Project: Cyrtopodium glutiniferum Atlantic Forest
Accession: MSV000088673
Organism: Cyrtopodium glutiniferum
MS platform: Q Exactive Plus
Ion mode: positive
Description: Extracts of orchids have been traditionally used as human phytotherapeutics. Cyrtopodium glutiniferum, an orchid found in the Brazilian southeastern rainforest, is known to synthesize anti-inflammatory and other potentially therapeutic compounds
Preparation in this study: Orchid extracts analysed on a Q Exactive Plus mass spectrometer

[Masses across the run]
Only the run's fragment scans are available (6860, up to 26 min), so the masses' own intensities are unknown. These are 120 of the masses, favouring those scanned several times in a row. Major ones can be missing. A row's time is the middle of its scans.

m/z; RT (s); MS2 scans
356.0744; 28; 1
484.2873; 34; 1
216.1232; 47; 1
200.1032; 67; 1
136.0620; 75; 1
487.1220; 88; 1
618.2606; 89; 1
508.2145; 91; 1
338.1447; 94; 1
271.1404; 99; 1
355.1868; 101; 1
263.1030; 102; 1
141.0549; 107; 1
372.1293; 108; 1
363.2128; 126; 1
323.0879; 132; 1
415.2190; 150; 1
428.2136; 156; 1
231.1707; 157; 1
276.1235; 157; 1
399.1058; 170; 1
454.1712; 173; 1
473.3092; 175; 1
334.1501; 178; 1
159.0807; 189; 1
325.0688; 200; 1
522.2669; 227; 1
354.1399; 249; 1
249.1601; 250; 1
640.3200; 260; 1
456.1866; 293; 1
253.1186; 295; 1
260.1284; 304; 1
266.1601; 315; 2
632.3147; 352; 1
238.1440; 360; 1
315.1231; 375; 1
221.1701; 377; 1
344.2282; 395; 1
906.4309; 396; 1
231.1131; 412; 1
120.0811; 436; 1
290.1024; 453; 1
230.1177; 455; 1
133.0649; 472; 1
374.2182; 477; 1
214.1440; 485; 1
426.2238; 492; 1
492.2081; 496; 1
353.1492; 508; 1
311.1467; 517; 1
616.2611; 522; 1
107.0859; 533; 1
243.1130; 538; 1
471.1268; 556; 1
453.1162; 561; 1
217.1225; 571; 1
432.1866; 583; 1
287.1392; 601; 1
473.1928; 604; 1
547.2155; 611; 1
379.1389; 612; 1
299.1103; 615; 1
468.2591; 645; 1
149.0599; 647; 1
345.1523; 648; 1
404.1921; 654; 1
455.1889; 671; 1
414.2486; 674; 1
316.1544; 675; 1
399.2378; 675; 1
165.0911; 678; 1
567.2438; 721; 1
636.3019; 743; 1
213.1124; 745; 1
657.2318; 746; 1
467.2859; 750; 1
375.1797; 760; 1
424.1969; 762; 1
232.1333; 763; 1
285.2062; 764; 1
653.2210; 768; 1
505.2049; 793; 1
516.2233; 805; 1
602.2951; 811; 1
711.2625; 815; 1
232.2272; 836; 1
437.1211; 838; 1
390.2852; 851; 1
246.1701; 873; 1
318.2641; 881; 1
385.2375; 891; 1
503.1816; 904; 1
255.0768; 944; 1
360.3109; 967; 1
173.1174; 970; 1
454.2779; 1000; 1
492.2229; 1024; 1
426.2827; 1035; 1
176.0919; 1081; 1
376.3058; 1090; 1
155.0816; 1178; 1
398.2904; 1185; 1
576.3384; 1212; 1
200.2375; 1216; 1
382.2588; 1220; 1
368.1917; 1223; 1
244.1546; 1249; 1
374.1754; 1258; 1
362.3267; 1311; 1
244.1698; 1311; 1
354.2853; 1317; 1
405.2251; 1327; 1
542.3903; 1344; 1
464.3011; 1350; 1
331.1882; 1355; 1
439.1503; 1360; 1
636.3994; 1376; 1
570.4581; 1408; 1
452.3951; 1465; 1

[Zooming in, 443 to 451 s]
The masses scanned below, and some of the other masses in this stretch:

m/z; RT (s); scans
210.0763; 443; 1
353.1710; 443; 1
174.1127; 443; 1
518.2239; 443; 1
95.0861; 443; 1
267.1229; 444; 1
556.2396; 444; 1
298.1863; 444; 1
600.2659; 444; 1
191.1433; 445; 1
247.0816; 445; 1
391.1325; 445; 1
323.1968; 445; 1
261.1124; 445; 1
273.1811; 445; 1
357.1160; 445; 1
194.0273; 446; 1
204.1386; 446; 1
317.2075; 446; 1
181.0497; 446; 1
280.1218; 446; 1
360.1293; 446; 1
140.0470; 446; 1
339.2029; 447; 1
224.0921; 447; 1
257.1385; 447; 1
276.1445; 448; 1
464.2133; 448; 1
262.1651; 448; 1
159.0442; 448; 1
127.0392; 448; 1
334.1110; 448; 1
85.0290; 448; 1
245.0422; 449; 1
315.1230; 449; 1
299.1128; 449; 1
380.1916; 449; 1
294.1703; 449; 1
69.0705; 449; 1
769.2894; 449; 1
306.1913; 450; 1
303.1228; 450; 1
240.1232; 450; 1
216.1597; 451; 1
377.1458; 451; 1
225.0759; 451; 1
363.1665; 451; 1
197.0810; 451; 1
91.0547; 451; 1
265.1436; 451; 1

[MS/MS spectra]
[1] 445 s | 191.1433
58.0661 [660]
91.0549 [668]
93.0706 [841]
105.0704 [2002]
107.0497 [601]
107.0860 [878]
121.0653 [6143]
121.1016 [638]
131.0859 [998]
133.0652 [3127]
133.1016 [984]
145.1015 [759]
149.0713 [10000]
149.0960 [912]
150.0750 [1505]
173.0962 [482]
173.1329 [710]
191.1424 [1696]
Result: Composition C13H19O+; not identified further.

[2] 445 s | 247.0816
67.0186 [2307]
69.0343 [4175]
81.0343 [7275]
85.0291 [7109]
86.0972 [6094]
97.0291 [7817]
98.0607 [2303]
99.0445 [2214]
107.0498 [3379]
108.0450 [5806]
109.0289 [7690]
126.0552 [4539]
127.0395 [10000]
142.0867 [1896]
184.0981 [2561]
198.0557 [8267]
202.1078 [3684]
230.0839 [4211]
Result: Precursor loses C6H10O5 to 85.0291, C6H12O6 to 67.0186. Small ions: 142.0867 C7H12NO2+, 127.0395 C6H7O3+, 126.0552 C6H8NO2+, 109.0289 C6H5O2+, 108.0450 C6H6NO+, 107.0498 C7H7O+, 99.0445 C5H7O2+, 98.0607 C5H8NO+, 97.0291 C5H5O2+, 85.0291 C4H5O2+, 81.0343 C5H5O+, 69.0343 C4H5O+, 67.0186 C4H3O+. No formula scored well. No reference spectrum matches.

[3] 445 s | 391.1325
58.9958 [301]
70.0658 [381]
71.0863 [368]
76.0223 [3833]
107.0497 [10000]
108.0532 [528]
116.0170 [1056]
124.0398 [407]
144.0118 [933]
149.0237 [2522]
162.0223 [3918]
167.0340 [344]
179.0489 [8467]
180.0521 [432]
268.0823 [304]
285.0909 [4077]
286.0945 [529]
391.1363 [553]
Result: Likely formula C19H22N2O5S ([M+H]+, ion C19H23N2O5S+). (p = 0.80). Likely class: Carboxylic acids and derivatives.
Fragment ions:
  391.1363 C19H23N2O5S+ (precursor)
  285.0909 C12H17N2O4S+
  179.0489 C5H11N2O3S+
  162.0223 C5H8NO3S+
  149.0237 C8H5O3+
  144.0118 C5H6NO2S+
  124.0398 C6H6NO2+
  116.0170 C4H6NOS+
  107.0497 C7H7O+
  76.0223 C2H6NS+

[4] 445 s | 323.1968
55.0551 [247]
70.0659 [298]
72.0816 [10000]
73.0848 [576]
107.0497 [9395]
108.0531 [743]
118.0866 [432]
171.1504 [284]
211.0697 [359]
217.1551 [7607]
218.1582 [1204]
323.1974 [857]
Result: Likely formula C17H26N2O4 ([M+H]+, ion C17H27N2O4+). (p = 0.99).
Fragment ions:
  323.1974 C17H27N2O4+ (precursor)
  217.1551 C10H21N2O3+
  118.0866 C5H12NO2+
  107.0497 C7H7O+
  72.0816 C4H10N+

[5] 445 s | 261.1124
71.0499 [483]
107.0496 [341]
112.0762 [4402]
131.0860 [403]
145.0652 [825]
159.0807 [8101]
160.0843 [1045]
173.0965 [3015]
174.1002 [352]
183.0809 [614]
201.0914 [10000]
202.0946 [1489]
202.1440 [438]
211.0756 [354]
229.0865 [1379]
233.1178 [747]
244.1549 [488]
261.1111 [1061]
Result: Composition C15H17O4+; not identified further. (p = 0.97).
Fragment ions:
  261.1111 C15H17O4+ (precursor)
  233.1178 C14H17O3+
  229.0865 C14H13O3+
  201.0914 C13H13O2+
  183.0809 C13H11O+
  173.0965 C12H13O+
  159.0807 C11H11O+
  145.0652 C10H9O+
  131.0860 C10H11+
  71.0499 C4H7O+

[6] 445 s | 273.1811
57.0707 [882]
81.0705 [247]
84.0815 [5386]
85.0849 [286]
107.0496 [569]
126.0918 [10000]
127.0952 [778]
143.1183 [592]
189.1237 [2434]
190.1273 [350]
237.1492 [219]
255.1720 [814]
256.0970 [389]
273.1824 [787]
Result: Likely formula C13H24N2O4 ([M+H]+, ion C13H25N2O4+). (p = 0.99).
Fragment ions:
  273.1824 C13H25N2O4+ (precursor)
  255.1720 C13H23N2O3+
  189.1237 C8H17N2O3+
  143.1183 C7H15N2O+
  126.0918 C7H12NO+
  107.0496 C7H7O+
  84.0815 C5H10N+
  57.0707 C4H9+
Possible structures for C13H24N2O4 [M+H]+ (probability):
  CCCCC(=O)NC(CCCCNC(C)=O)C(=O)O (in silico) (15%)
  2-acetamido-6-(pentanoylamino)hexanoic acid, CCCCC(=O)NCCCCC(NC(C)=O)C(=O)O (10%)
  CC(=O)NCCCCC(NC(=O)CC(C)C)C(=O)O (in silico) (3%)
  none of these (72%)

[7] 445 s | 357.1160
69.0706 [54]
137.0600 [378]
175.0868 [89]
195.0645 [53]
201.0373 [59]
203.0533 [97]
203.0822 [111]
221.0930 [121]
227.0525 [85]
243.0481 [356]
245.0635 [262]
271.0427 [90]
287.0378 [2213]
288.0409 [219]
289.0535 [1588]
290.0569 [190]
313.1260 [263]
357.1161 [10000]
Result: Likely formula C14H22O9 ([M+Na]+, ion C14H22NaO9+). (p = 0.85).
Fragment ions:
  357.1161 C14H22NaO9+ (precursor)
  289.0535 C9H14NaO9+
  287.0378 C9H12NaO9+
  271.0427 C9H12NaO8+
  245.0635 C8H14NaO7+
  243.0481 C8H12NaO7+
  203.0533 C6H12NaO6+
  137.0600 C8H9O2+
Possible structures for C14H22O9 [M+Na]+ (probability):
  C=CC(C)(C)OC1OC(COC(=O)CC(=O)O)C(O)C(O)C1O (in silico) (9%)
  CC(C)=CCOC1OC(COC(=O)CC(=O)O)C(O)C(O)C1O (in silico) (3%)
  none of these (88%)

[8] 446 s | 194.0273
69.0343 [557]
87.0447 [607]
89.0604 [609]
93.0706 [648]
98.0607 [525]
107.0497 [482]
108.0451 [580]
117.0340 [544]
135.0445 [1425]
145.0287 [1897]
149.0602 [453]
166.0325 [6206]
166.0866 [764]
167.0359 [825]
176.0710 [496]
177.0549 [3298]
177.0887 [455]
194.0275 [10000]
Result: Precursor loses CO to 166.0325. Small ions: 108.0451 C6H6NO+, 107.0497 C7H7O+. No formula scored well. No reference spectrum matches.

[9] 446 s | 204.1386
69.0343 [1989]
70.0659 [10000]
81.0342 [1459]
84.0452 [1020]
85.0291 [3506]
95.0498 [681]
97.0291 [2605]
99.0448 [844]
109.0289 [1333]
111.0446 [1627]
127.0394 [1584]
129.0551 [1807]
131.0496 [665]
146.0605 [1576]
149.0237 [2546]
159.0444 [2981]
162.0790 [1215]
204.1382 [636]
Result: Likely formula C13H17NO ([M+H]+, ion C13H18NO+). Much of the strong signal is not assigned to this ion.

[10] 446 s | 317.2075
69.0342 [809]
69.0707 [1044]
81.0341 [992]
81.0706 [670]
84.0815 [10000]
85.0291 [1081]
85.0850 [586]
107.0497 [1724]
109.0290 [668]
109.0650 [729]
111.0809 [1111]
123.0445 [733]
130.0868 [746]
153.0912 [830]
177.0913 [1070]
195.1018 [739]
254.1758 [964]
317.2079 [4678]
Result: Small ions: 130.0868 C6H12NO2+, 123.0445 C7H7O2+, 111.0809 C7H11O+, 109.0650 C7H9O+, 109.0290 C6H5O2+, 107.0497 C7H7O+, 85.0291 C4H5O2+, 84.0815 C5H10N+, 81.0706 C6H9+, 81.0341 C5H5O+, 69.0707 C5H9+, 69.0342 C4H5O+. Ranked ion formulas (unconfirmed): C15H29N2O5+ 0.49. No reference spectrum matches.

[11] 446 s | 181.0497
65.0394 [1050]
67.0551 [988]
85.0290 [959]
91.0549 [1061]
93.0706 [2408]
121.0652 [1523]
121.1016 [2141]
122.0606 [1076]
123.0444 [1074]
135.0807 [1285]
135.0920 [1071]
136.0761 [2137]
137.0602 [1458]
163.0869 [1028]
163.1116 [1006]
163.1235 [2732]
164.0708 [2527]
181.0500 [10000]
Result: Tentative composition C9H9O4+. May be an in-source fragment.

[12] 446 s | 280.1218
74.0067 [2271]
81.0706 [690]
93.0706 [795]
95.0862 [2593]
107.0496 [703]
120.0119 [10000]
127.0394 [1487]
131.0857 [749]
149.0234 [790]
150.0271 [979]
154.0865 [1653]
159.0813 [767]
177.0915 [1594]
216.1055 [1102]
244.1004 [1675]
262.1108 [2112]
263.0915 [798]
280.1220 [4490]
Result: Tentative composition C11H22NO5S+. (p = 0.59).
Fragment ions:
  280.1220 C11H22NO5S+ (precursor)
  244.1004 C11H18NO3S+
  216.1055 C10H18NO2S+
  177.0915 C11H13O2+
  154.0865 C8H12NO2+
  149.0234 C8H5O3+
  131.0857 C10H11+
  127.0394 C6H7O3+
  120.0119 C3H6NO2S+
  107.0496 C7H7O+
  95.0862 C7H11+
  93.0706 C7H9+
  81.0706 C6H9+
  74.0067 C2H4NS+

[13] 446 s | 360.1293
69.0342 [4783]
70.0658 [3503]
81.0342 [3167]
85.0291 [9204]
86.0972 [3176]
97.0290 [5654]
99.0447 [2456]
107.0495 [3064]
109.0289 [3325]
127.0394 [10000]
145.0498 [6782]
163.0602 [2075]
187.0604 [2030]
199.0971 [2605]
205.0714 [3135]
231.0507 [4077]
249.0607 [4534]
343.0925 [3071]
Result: Composition C15H22NO9+; not identified further. (p = 1.00).
Fragment ions:
  249.0607 C9H13O8+
  231.0507 C9H11O7+
  205.0714 C8H13O6+
  199.0971 C10H15O4+
  187.0604 C8H11O5+
  163.0602 C6H11O5+
  145.0498 C6H9O4+
  127.0394 C6H7O3+
  109.0289 C6H5O2+
  107.0495 C7H7O+
  99.0447 C5H7O2+
  97.0290 C5H5O2+
  85.0291 C4H5O2+
  81.0342 C5H5O+
  69.0342 C4H5O+

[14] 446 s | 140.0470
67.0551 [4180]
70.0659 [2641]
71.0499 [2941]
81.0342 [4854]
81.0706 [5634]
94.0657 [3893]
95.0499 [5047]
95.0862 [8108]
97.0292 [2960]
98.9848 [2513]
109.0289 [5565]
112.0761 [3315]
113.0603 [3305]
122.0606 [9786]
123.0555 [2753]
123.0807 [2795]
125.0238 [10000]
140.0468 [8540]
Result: Small ions: 125.0238 C6H5O3+, 109.0289 C6H5O2+, 97.0292 C5H5O2+, 95.0499 C6H7O+, 81.0342 C5H5O+, 71.0499 C4H7O+. No formula scored well. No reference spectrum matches.

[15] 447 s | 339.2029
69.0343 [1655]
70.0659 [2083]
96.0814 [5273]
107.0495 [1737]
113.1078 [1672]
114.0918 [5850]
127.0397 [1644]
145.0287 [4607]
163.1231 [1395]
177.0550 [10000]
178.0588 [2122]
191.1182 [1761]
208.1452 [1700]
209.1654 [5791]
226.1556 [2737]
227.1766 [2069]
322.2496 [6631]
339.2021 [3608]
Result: Small ions: 127.0397 C6H7O3+, 114.0918 C6H12NO+, 113.1078 C6H13N2+, 107.0495 C7H7O+, 96.0814 C6H10N+, 70.0659 C4H8N+, 69.0343 C4H5O+. No formula scored well. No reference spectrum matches.

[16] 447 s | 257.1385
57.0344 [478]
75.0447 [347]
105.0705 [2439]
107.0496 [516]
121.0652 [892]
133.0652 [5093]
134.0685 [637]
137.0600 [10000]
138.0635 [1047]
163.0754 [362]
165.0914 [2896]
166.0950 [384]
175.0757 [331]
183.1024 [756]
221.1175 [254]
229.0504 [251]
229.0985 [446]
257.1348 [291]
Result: Tentatively 2-[4-(3-Hydroxypropyl)-2-methoxyphenoxy]-1,3-propanediol, COc1cc(CCCO)ccc1OC(CO)CO (C13H20O5, [M+H]+). (p = 0.63).
Fragment ions:
  183.1024 C10H15O3+
  165.0914 C10H13O2+
  137.0600 C8H9O2+
  133.0652 C9H9O+
  121.0652 C8H9O+
  107.0496 C7H7O+
  105.0705 C8H9+
  57.0344 C3H5O+
Possible structures for C13H20O5 [M+H]+ (probability):
  2-[4-(3-Hydroxypropyl)-2-methoxyphenoxy]-1,3-propanediol, COc1cc(CCCO)ccc1OC(CO)CO (63%)
  none of these (37%)

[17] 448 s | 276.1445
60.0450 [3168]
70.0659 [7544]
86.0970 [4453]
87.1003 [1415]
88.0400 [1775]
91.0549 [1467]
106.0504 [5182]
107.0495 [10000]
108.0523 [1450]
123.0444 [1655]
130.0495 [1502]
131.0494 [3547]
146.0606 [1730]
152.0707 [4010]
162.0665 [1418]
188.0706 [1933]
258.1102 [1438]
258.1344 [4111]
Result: Likely formula C12H21NO6 ([M+H]+, ion C12H22NO6+). (p = 0.97).
Fragment ions:
  258.1344 C12H20NO5+
  258.1102 C12H18O6+•
  188.0706 C11H10NO2+
  146.0606 C9H8NO+
  131.0494 C9H7O+
  130.0495 C5H8NO3+
  123.0444 C7H7O2+
  107.0495 C7H7O+
  106.0504 C3H8NO3+
  91.0549 C7H7+
  88.0400 C3H6NO2+
  86.0970 C5H12N+
  70.0659 C4H8N+
  60.0450 C2H6NO+
Possible structures for C12H21NO6 [M+H]+ (probability):
  O=C(O)CCCCCCCC(=O)NC(CO)C(=O)O (in silico) (11%)
  none of these (89%)

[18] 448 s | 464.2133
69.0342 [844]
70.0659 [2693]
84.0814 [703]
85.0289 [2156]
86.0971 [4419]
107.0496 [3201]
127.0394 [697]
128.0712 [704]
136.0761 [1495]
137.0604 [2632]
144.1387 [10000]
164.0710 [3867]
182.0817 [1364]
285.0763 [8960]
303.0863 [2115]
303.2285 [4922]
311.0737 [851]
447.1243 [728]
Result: Tentative composition C20H34NO11+. (p = 0.60).
Fragment ions:
  182.0817 C9H12NO3+
  164.0710 C9H10NO2+
  137.0604 C8H9O2+
  127.0394 C6H7O3+
  107.0496 C7H7O+
  85.0289 C4H5O2+
  69.0342 C4H5O+

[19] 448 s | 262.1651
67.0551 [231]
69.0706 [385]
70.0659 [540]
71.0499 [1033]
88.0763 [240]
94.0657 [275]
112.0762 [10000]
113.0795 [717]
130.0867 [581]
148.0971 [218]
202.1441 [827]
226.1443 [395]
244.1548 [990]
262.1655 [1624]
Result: Likely formula C12H23NO5 ([M+H]+, ion C12H24NO5+). (p = 0.91).
Fragment ions:
  262.1655 C12H24NO5+ (precursor)
  244.1548 C12H22NO4+
  202.1441 C10H20NO3+
  130.0867 C6H12NO2+
  112.0762 C6H10NO+
  71.0499 C4H7O+
  70.0659 C4H8N+

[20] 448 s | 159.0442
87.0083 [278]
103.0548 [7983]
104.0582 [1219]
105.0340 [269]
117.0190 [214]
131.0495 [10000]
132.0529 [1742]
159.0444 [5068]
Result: Composition C10H7O2+; not identified further. (p = 1.00).
Fragment ions:
  159.0444 C10H7O2+ (precursor)
  131.0495 C9H7O+
  103.0548 C8H7+

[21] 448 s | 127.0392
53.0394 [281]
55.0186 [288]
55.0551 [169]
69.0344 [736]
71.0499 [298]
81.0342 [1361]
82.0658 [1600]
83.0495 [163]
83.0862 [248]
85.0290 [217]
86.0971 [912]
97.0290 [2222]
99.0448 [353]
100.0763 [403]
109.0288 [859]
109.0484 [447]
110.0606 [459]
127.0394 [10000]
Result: Precursor loses H2O to 109.0288, CO to 99.0448, CH2O to 97.0290, CH2O2 to 81.0342. Small ions: 109.0288 C6H5O2+, 99.0448 C5H7O2+, 97.0290 C5H5O2+, 85.0290 C4H5O2+, 83.0495 C5H7O+, 81.0342 C5H5O+, 71.0499 C4H7O+. No formula scored well. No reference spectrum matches.

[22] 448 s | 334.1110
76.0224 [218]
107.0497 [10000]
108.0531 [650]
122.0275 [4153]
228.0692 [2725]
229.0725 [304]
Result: Likely formula C17H19NO4S ([M+H]+, ion C17H20NO4S+). (p = 0.99).
Fragment ions:
  228.0692 C10H14NO3S+
  122.0275 C3H8NO2S+
  107.0497 C7H7O+

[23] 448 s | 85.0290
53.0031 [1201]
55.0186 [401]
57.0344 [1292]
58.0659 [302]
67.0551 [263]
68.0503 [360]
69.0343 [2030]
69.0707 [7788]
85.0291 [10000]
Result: Precursor loses CO to 57.0344, CH4O to 53.0031. Small ions: 69.0343 C4H5O+. No formula scored well. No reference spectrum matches.

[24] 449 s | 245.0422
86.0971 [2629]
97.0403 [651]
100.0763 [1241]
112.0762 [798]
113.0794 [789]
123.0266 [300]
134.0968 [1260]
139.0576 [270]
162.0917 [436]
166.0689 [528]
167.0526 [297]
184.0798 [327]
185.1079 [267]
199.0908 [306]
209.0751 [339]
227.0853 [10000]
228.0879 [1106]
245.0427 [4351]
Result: Small ions: 112.0762 C6H10NO+, 100.0763 C5H10NO+, 97.0403 C4H5N2O+. No formula scored well. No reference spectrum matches.

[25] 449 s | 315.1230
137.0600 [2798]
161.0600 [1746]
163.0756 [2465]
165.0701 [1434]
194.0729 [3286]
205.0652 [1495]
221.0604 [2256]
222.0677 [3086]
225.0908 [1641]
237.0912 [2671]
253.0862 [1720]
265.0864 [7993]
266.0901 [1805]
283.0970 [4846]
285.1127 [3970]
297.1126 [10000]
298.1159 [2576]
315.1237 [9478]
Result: Composition C18H19O5+; not identified further. (p = 1.00).
Fragment ions:
  315.1237 C18H19O5+ (precursor)
  297.1126 C18H17O4+
  285.1127 C17H17O4+
  283.0970 C17H15O4+
  265.0864 C17H13O3+
  253.0862 C16H13O3+
  237.0912 C16H13O2+
  222.0677 C15H10O2+•
  221.0604 C15H9O2+
  205.0652 C15H9O+
  194.0729 C14H10O+•
  165.0701 C13H9+
  163.0756 C10H11O2+
  161.0600 C10H9O2+
  137.0600 C8H9O2+

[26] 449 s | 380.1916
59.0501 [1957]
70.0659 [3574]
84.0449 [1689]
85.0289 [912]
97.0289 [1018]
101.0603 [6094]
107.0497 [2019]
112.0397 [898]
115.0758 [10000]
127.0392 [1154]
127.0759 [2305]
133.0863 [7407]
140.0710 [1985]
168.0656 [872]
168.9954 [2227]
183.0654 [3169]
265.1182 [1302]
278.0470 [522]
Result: Ranked ion formulas (unconfirmed): C16H30NO9+ 0.77. If C16H30NO9+: peaks explained: 183.0654 C9H11O4+, 168.0656 C8H10NO3+, 133.0863 C6H13O3+, 127.0759 C7H11O2+, 127.0392 C6H7O3+, 115.0758 C6H11O2+, 107.0497 C7H7O+, 101.0603 C5H9O2+, 97.0289 C5H5O2+, 85.0289 C4H5O2+, 59.0501 C3H7O+. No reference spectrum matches.

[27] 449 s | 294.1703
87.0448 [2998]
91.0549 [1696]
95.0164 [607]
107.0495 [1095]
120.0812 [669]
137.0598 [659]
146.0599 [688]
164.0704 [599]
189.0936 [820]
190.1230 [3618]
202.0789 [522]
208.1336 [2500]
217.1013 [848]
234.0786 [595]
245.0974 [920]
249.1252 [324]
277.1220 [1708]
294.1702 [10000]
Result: Composition C16H24NO4+; not identified further. (p = 0.98).
Fragment ions:
  294.1702 C16H24NO4+ (precursor)
  208.1336 C12H18NO2+
  190.1230 C12H16NO+
  164.0704 C9H10NO2+
  146.0599 C9H8NO+
  137.0598 C8H9O2+
  120.0812 C8H10N+
  107.0495 C7H7O+
  91.0549 C7H7+
  87.0448 C4H7O2+

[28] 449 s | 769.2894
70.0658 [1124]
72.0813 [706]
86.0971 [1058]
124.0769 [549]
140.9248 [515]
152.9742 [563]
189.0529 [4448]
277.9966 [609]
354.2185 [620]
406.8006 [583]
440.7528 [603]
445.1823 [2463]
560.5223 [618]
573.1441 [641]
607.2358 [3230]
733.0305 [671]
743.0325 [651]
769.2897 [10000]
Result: Small ions: 86.0971 C5H12N+, 72.0813 C4H10N+, 70.0658 C4H8N+. No formula scored well. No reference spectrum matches.

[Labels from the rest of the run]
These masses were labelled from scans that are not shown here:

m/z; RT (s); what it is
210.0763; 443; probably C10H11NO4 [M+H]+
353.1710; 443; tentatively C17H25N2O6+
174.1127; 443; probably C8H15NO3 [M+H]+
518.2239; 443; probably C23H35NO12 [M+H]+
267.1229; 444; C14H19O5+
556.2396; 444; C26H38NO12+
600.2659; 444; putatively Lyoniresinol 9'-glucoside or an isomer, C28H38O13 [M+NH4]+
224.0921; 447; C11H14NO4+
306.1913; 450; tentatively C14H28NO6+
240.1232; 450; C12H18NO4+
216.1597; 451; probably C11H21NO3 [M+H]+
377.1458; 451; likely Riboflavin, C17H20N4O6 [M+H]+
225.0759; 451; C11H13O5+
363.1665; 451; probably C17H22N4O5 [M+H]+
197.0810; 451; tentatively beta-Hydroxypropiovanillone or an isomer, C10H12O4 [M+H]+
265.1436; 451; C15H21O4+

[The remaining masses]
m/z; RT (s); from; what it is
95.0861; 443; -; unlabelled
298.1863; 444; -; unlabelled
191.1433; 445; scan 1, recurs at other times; probably C13H19O+ (perhaps background, or a peak's tail)
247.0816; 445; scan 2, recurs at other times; unlabelled (perhaps background, or a peak's tail)
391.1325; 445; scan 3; probably C19H22N2O5S [M+H]+
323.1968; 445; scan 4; probably C17H26N2O4 [M+H]+
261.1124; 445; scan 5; C15H17O4+
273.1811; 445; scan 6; probably C13H24N2O4 [M+H]+
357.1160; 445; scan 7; probably C14H22O9 [M+Na]+
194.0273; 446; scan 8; unlabelled
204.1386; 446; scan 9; probably C13H17NO [M+H]+ (the spectrum may be mixed)
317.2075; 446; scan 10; unlabelled
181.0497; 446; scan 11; tentatively C9H9O4+
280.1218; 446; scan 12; tentatively C11H22NO5S+
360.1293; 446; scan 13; C15H22NO9+
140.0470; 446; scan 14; unlabelled
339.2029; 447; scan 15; unlabelled
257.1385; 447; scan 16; tentatively 2-[4-(3-Hydroxypropyl)-2-methoxyphenoxy]-1,3-propanediol, C13H20O5 [M+H]+
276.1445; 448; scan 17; probably C12H21NO6 [M+H]+
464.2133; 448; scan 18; tentatively C20H34NO11+
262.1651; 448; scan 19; probably C12H23NO5 [M+H]+
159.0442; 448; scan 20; C10H7O2+
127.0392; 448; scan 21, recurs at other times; unlabelled (perhaps background, or a peak's tail)
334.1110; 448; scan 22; probably C17H19NO4S [M+H]+
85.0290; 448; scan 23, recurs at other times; unlabelled (perhaps background, or a peak's tail)
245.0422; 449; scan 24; unlabelled
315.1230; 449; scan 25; C18H19O5+
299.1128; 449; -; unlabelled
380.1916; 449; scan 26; unlabelled
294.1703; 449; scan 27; C16H24NO4+
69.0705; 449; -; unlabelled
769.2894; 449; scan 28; unlabelled
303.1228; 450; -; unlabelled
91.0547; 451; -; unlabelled